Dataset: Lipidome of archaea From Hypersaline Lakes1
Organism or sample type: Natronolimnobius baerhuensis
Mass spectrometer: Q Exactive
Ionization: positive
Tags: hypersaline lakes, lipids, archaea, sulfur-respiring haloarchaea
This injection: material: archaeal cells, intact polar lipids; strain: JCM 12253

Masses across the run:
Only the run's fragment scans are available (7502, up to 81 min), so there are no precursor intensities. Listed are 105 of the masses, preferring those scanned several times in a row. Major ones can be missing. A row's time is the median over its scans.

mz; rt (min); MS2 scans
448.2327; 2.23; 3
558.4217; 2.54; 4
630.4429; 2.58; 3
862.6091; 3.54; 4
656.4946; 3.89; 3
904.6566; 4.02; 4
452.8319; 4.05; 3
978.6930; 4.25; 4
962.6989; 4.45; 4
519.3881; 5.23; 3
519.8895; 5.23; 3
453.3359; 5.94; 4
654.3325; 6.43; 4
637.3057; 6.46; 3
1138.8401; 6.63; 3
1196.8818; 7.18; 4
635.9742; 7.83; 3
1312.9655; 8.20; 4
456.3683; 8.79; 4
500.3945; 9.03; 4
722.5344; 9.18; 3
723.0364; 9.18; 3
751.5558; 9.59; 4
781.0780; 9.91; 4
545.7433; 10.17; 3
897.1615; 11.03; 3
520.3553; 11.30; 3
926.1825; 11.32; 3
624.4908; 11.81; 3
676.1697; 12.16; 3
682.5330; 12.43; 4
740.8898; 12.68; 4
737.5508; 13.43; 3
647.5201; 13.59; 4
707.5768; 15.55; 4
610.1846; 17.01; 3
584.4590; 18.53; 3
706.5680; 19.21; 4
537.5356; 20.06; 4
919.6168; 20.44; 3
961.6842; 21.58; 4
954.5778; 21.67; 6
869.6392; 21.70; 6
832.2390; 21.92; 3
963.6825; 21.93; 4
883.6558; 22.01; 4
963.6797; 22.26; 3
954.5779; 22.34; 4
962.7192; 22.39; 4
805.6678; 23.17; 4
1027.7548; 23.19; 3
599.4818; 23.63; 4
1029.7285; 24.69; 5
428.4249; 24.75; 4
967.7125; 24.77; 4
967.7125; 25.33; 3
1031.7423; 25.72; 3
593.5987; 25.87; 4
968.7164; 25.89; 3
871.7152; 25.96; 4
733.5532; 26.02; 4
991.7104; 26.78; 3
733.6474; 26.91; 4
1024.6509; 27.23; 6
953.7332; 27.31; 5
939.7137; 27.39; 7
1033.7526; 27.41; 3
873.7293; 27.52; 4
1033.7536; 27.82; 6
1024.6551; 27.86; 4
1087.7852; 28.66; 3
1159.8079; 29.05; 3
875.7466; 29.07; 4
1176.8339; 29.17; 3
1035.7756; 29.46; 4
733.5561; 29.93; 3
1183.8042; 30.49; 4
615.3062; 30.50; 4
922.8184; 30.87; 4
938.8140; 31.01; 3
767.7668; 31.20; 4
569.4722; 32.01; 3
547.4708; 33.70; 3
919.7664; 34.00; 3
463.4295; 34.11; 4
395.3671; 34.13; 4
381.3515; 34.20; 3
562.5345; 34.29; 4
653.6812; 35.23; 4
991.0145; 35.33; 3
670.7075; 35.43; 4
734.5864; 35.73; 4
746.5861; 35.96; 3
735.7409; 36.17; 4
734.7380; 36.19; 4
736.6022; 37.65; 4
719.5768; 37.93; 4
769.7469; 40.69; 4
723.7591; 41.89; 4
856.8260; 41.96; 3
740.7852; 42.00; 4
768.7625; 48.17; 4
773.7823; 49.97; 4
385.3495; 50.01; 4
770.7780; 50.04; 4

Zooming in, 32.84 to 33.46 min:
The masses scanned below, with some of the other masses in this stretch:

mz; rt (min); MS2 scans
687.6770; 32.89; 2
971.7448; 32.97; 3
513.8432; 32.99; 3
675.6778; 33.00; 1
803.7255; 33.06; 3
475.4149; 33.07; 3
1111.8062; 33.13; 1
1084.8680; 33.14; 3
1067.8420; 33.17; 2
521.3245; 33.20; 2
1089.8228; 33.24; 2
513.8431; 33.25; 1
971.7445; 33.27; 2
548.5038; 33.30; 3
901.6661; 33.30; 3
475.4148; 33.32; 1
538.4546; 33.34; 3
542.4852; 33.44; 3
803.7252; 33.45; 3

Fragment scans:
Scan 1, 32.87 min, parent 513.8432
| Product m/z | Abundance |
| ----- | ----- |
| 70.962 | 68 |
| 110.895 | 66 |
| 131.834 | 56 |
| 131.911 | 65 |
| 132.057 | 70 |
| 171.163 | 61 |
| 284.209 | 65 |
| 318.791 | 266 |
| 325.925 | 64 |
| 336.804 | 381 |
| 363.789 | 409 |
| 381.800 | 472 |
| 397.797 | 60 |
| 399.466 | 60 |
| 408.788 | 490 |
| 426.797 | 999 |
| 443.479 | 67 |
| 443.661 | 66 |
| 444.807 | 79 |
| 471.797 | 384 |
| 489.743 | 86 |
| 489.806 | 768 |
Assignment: Likely inorganic or metal-containing ion.

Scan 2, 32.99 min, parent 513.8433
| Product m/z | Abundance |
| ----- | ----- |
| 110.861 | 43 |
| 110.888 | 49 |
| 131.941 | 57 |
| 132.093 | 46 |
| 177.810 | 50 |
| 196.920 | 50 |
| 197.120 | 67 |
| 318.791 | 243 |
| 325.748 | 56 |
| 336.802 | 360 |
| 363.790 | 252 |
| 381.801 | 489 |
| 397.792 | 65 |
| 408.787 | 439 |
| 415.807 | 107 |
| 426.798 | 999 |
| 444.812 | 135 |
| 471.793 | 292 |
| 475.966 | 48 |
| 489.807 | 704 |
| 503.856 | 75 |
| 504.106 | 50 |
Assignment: Likely inorganic or metal-containing ion.

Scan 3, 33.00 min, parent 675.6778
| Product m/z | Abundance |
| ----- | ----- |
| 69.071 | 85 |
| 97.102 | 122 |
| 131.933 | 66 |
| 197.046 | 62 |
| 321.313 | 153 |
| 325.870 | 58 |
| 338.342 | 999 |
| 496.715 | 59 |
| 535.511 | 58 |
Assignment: Ion formula C44H87N2O2+; adduct and structure open.

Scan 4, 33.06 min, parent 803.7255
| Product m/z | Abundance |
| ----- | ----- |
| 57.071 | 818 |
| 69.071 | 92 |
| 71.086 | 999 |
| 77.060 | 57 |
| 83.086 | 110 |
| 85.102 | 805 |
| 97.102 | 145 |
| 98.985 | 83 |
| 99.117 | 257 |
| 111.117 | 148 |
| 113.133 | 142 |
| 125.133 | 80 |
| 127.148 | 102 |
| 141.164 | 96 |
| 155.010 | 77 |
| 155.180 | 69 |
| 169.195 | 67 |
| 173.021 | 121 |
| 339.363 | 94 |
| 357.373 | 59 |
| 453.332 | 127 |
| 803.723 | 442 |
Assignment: Tentative composition C48H100O6P+.
Peak formulas, by exact mass:
  57.071 C4H9+
  69.071 C5H9+
  71.086 C5H11+
  77.060 C3H9O2+
  83.086 C6H11+
  85.102 C6H13+
  97.102 C7H13+
  98.985 H4O4P+
  99.117 C7H15+
  111.117 C8H15+
  113.133 C8H17+
  125.133 C9H17+
  127.148 C9H19+
  141.164 C10H21+
  155.010 C3H8O5P+
  155.180 C11H23+
  169.195 C12H25+
  173.021 C3H10O6P+
  339.363 C23H47O+
  357.373 C23H49O2+
  803.723 C48H100O6P+ precursor

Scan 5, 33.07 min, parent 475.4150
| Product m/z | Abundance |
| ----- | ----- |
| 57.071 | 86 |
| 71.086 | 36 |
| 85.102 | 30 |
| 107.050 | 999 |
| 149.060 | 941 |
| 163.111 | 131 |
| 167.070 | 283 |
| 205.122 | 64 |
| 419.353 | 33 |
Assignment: Likely octadecyl 3-(3-tert-butyl-4-hydroxyphenyl)propanoate, CCCCCCCCCCCCCCCCCCOC(=O)CCc1ccc(O)c(C(C)(C)C)c1 or a close isomer (C31H54O3, [M+H]+).
Peak formulas, by exact mass:
  57.071 C4H9+
  107.050 C7H7O+
  149.060 C9H9O2+
  163.111 C11H15O+
  167.070 C9H11O3+
  205.122 C13H17O2+

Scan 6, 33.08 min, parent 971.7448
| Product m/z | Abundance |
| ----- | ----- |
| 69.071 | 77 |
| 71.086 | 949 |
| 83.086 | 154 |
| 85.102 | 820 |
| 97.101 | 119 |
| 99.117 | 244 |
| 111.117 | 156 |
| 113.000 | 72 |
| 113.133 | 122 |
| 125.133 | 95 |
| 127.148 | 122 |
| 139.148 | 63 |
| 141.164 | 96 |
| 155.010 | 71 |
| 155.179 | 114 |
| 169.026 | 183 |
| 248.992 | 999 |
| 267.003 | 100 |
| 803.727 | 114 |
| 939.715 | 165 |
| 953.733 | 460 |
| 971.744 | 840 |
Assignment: Fragments with one fitting formula: 139.148 C10H19+, 127.148 C9H19+, 125.133 C9H17+, 113.133 C8H17+, 111.117 C8H15+, 99.117 C7H15+, 97.101 C7H13+, 85.102 C6H13+, 83.086 C6H11+, 71.086 C5H11+.

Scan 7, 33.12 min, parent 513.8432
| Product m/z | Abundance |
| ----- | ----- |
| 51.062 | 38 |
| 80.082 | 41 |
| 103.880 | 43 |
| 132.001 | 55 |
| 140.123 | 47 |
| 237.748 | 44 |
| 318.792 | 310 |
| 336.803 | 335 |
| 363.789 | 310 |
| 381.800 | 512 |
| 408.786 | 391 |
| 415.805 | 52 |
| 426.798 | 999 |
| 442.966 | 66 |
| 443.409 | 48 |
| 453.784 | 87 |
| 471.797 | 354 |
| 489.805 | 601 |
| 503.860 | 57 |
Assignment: Likely inorganic or metal-containing ion.

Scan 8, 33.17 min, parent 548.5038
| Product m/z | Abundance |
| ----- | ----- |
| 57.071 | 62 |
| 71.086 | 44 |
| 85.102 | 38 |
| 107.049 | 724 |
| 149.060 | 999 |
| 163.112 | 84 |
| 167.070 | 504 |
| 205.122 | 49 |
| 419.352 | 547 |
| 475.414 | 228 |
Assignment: Likely Irganox 1076, CCCCCCCCCCCCCCCCCCOC(=O)CCc1cc(C(C)(C)C)c(O)c(C(C)(C)C)c1 or a close isomer (C35H62O3, [M+NH4]+). Likely class: Fatty Acyls.
Peak formulas, by exact mass:
  57.071 C4H9+
  71.086 C5H11+
  107.049 C7H7O+
  149.060 C9H9O2+
  163.112 C11H15O+
  167.070 C9H11O3+

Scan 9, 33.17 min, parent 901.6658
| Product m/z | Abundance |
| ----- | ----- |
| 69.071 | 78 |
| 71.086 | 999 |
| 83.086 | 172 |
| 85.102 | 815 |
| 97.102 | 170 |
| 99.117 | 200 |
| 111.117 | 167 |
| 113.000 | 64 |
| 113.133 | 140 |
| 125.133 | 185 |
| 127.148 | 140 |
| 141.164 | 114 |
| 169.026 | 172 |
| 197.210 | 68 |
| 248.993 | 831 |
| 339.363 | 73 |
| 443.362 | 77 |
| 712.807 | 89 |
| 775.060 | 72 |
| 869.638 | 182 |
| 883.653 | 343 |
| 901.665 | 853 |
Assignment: [M+H]+ of C47H98O11P2; a weak lead is PGP-Me, COP(=O)(O)OCC(O)COP(=O)(O)OCC(COCCC(C)CCCC(C)CCCC(C)CCCC(C)C)OCCC(C)CCCC(C)CCCC(C)CCCC(C)C or something close to it.
Peak formulas, by exact mass:
  69.071 C5H9+
  71.086 C5H11+
  83.086 C6H11+
  85.102 C6H13+
  97.102 C7H13+
  99.117 C7H15+
  111.117 C8H15+
  113.000 CH6O4P+
  113.133 C8H17+
  125.133 C9H17+
  127.148 C9H19+
  141.164 C10H21+
  248.993 C4H11O8P2+
  339.363 C23H47O+
  901.665 C47H99O11P2+ precursor

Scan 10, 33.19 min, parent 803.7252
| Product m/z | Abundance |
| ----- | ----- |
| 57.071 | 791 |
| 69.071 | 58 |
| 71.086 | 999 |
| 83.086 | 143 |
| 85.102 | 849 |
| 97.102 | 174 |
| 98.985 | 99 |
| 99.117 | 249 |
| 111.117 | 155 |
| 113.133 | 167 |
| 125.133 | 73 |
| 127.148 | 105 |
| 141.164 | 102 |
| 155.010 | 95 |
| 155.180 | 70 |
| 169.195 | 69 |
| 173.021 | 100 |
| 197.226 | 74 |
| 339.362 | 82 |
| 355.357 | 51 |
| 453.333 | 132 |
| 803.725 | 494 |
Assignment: Tentative composition C48H100O6P+.
Peak formulas, by exact mass:
  57.071 C4H9+
  69.071 C5H9+
  71.086 C5H11+
  83.086 C6H11+
  85.102 C6H13+
  97.102 C7H13+
  98.985 H4O4P+
  99.117 C7H15+
  111.117 C8H15+
  113.133 C8H17+
  125.133 C9H17+
  127.148 C9H19+
  141.164 C10H21+
  155.010 C3H8O5P+
  155.180 C11H23+
  169.195 C12H25+
  173.021 C3H10O6P+
  197.226 C14H29+
  803.725 C48H100O6P+ precursor

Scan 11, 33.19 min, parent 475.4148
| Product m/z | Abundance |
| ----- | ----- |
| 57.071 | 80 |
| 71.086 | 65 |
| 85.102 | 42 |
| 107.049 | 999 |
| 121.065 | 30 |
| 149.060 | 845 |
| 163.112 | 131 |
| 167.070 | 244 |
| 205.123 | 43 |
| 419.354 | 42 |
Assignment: Likely octadecyl 3-(3-tert-butyl-4-hydroxyphenyl)propanoate, CCCCCCCCCCCCCCCCCCOC(=O)CCc1ccc(O)c(C(C)(C)C)c1 or a close isomer (C31H54O3, [M+H]+).
Peak formulas, by exact mass:
  57.071 C4H9+
  71.086 C5H11+
  85.102 C6H13+
  107.049 C7H7O+
  149.060 C9H9O2+
  163.112 C11H15O+
  167.070 C9H11O3+
  205.123 C13H17O2+
  419.354 C27H47O3+ (loss of C4H8)

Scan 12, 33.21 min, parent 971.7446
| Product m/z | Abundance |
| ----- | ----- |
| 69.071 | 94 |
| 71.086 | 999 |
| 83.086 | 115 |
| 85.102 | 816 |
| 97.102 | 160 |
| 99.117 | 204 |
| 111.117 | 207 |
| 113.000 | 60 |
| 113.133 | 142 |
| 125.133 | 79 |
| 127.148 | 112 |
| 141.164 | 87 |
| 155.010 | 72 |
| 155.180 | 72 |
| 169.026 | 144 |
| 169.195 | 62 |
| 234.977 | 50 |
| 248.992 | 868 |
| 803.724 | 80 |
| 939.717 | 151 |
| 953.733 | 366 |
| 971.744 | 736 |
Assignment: Fragments with one fitting formula: 155.180 C11H23+, 141.164 C10H21+, 127.148 C9H19+, 125.133 C9H17+, 113.133 C8H17+, 111.117 C8H15+, 99.117 C7H15+, 97.102 C7H13+, 85.102 C6H13+, 83.086 C6H11+, 71.086 C5H11+, 69.071 C5H9+.

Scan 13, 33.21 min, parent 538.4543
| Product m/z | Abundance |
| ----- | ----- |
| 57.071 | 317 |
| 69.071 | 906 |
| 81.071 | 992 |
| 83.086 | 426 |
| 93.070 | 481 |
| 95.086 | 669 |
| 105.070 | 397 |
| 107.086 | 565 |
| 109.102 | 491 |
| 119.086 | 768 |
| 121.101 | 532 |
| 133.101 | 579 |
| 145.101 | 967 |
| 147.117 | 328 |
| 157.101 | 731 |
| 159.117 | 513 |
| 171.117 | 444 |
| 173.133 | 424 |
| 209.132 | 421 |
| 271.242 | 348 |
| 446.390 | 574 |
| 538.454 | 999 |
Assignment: Fragments with one fitting formula: 159.117 C12H15+, 133.101 C10H13+, 121.101 C9H13+, 119.086 C9H11+, 109.102 C8H13+, 107.086 C8H11+, 105.070 C8H9+, 95.086 C7H11+, 93.070 C7H9+, 83.086 C6H11+, 81.071 C6H9+, 69.071 C5H9+.

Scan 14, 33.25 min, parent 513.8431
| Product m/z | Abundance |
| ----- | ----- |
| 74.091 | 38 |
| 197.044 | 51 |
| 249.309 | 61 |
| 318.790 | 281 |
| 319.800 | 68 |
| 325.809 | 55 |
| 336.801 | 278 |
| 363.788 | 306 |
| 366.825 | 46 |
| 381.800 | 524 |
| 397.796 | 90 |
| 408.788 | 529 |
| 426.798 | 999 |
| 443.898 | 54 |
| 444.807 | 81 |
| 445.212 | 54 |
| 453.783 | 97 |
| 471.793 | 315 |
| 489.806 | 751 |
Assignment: Likely inorganic or metal-containing ion.

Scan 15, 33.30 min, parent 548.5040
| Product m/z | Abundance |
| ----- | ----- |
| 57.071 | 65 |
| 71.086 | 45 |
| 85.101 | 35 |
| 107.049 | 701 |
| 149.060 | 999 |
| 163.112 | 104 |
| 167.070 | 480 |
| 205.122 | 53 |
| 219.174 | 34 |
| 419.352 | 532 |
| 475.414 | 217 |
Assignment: Likely Irganox 1076, CCCCCCCCCCCCCCCCCCOC(=O)CCc1cc(C(C)(C)C)c(O)c(C(C)(C)C)c1 or a close isomer (C35H62O3, [M+NH4]+). Likely class: Fatty Acyls.
Peak formulas, by exact mass:
  57.071 C4H9+
  71.086 C5H11+
  107.049 C7H7O+
  149.060 C9H9O2+
  163.112 C11H15O+
  167.070 C9H11O3+

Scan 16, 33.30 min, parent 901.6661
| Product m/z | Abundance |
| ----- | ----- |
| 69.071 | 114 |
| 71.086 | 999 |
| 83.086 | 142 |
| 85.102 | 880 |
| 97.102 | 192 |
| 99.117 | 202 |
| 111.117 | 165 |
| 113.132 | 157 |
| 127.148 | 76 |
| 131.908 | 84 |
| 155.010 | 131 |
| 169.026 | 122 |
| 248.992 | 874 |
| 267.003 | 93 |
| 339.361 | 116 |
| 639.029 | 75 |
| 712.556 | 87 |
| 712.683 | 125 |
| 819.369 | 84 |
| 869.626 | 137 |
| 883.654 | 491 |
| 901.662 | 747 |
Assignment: Fragments with one fitting formula: 127.148 C9H19+, 111.117 C8H15+, 99.117 C7H15+, 97.102 C7H13+, 85.102 C6H13+, 83.086 C6H11+, 71.086 C5H11+.

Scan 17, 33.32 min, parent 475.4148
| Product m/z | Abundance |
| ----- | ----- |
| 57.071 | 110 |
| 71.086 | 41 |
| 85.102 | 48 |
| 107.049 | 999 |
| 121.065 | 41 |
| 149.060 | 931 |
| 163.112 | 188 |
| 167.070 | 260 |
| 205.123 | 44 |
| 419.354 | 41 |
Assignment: Likely octadecyl 3-(3-tert-butyl-4-hydroxyphenyl)propanoate, CCCCCCCCCCCCCCCCCCOC(=O)CCc1ccc(O)c(C(C)(C)C)c1 or a close isomer (C31H54O3, [M+H]+). Likely class: Fatty Acyls.
Peak formulas, by exact mass:
  57.071 C4H9+
  71.086 C5H11+
  85.102 C6H13+
  107.049 C7H7O+
  121.065 C8H9O+
  149.060 C9H9O2+
  163.112 C11H15O+
  167.070 C9H11O3+
  205.123 C13H17O2+
  419.354 C27H47O3+ (loss of C4H8)

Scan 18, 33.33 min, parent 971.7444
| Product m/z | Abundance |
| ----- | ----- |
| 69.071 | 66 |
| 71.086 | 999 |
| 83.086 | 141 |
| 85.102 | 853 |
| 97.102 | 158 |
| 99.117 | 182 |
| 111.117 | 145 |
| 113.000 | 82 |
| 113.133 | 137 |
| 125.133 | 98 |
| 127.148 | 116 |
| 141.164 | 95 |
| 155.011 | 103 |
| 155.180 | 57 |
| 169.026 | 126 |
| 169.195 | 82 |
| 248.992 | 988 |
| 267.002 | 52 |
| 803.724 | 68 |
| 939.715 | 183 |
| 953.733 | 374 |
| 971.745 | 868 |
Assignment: Fragments with one fitting formula: 155.180 C11H23+, 141.164 C10H21+, 127.148 C9H19+, 125.133 C9H17+, 113.133 C8H17+, 111.117 C8H15+, 99.117 C7H15+, 97.102 C7H13+, 85.102 C6H13+, 83.086 C6H11+, 71.086 C5H11+.

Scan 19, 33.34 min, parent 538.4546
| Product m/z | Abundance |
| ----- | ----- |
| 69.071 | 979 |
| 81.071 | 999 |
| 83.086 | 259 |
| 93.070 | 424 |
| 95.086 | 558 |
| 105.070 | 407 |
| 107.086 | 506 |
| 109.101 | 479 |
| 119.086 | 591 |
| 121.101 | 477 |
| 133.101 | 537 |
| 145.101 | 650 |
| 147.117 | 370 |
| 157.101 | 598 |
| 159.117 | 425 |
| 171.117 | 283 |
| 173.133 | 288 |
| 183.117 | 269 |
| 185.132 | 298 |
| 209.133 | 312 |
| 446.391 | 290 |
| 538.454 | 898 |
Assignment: Fragments with one fitting formula: 173.133 C13H17+, 159.117 C12H15+, 157.101 C12H13+, 133.101 C10H13+, 121.101 C9H13+, 119.086 C9H11+, 109.101 C8H13+, 107.086 C8H11+, 105.070 C8H9+, 95.086 C7H11+, 93.070 C7H9+, 83.086 C6H11+, 81.071 C6H9+, 69.071 C5H9+.

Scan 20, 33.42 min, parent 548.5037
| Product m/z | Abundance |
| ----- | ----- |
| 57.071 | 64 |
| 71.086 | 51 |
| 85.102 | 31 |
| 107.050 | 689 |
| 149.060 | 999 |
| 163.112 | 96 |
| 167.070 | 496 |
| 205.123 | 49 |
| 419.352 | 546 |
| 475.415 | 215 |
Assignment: Likely Irganox 1076, CCCCCCCCCCCCCCCCCCOC(=O)CCc1cc(C(C)(C)C)c(O)c(C(C)(C)C)c1 or a close isomer (C35H62O3, [M+NH4]+).
Peak formulas, by exact mass:
  57.071 C4H9+
  71.086 C5H11+
  107.050 C7H7O+
  149.060 C9H9O2+
  163.112 C11H15O+
  167.070 C9H11O3+
  205.123 C13H17O2+
  475.415 C31H55O3+ (loss of C4H11N)

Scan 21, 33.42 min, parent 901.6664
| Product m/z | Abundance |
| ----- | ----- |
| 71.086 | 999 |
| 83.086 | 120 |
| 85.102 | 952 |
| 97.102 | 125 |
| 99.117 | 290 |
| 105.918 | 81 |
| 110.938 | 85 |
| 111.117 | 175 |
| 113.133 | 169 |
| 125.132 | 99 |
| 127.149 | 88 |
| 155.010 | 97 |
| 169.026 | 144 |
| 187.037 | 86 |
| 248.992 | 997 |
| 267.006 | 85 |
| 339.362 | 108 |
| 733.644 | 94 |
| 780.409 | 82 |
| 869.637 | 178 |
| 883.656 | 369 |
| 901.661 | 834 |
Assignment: Fragments with one fitting formula: 127.149 C9H19+, 125.132 C9H17+, 113.133 C8H17+, 111.117 C8H15+, 99.117 C7H15+, 97.102 C7H13+, 85.102 C6H13+, 83.086 C6H11+, 71.086 C5H11+.

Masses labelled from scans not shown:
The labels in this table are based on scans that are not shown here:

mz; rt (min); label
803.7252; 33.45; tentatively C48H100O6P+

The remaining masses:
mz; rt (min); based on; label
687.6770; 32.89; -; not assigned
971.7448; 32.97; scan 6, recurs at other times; not assigned (perhaps background, or a peak's tail)
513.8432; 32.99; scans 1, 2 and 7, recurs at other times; probably an inorganic or metal-containing ion (perhaps background, or a peak's tail)
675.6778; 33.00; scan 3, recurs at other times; probably C44H87N2O2+ (perhaps background, or a peak's tail)
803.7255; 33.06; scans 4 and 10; tentatively C48H100O6P+
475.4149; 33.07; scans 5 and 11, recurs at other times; likely octadecyl 3-(3-tert-butyl-4-hydroxyphenyl)propanoate or an isomer, C31H54O3 [M+H]+, usually a lab contaminant (perhaps background, or a peak's tail)
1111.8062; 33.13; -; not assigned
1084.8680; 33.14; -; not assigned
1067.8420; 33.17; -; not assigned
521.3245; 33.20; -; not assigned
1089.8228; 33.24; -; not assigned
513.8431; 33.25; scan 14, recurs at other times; probably an inorganic or metal-containing ion (perhaps background, or a peak's tail)
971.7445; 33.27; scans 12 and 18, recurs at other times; not assigned (perhaps background, or a peak's tail)
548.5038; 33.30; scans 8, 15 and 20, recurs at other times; likely Irganox 1076 or an isomer, C35H62O3 [M+NH4]+, usually a lab contaminant (perhaps background, or a peak's tail)
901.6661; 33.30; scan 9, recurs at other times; tentatively PGP-Me or an isomer, C47H98O11P2 [M+H]+ (perhaps background, or a peak's tail)
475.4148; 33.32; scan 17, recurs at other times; likely octadecyl 3-(3-tert-butyl-4-hydroxyphenyl)propanoate or an isomer, C31H54O3 [M+H]+, usually a lab contaminant (perhaps background, or a peak's tail)
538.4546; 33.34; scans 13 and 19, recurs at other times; not assigned (perhaps background, or a peak's tail)
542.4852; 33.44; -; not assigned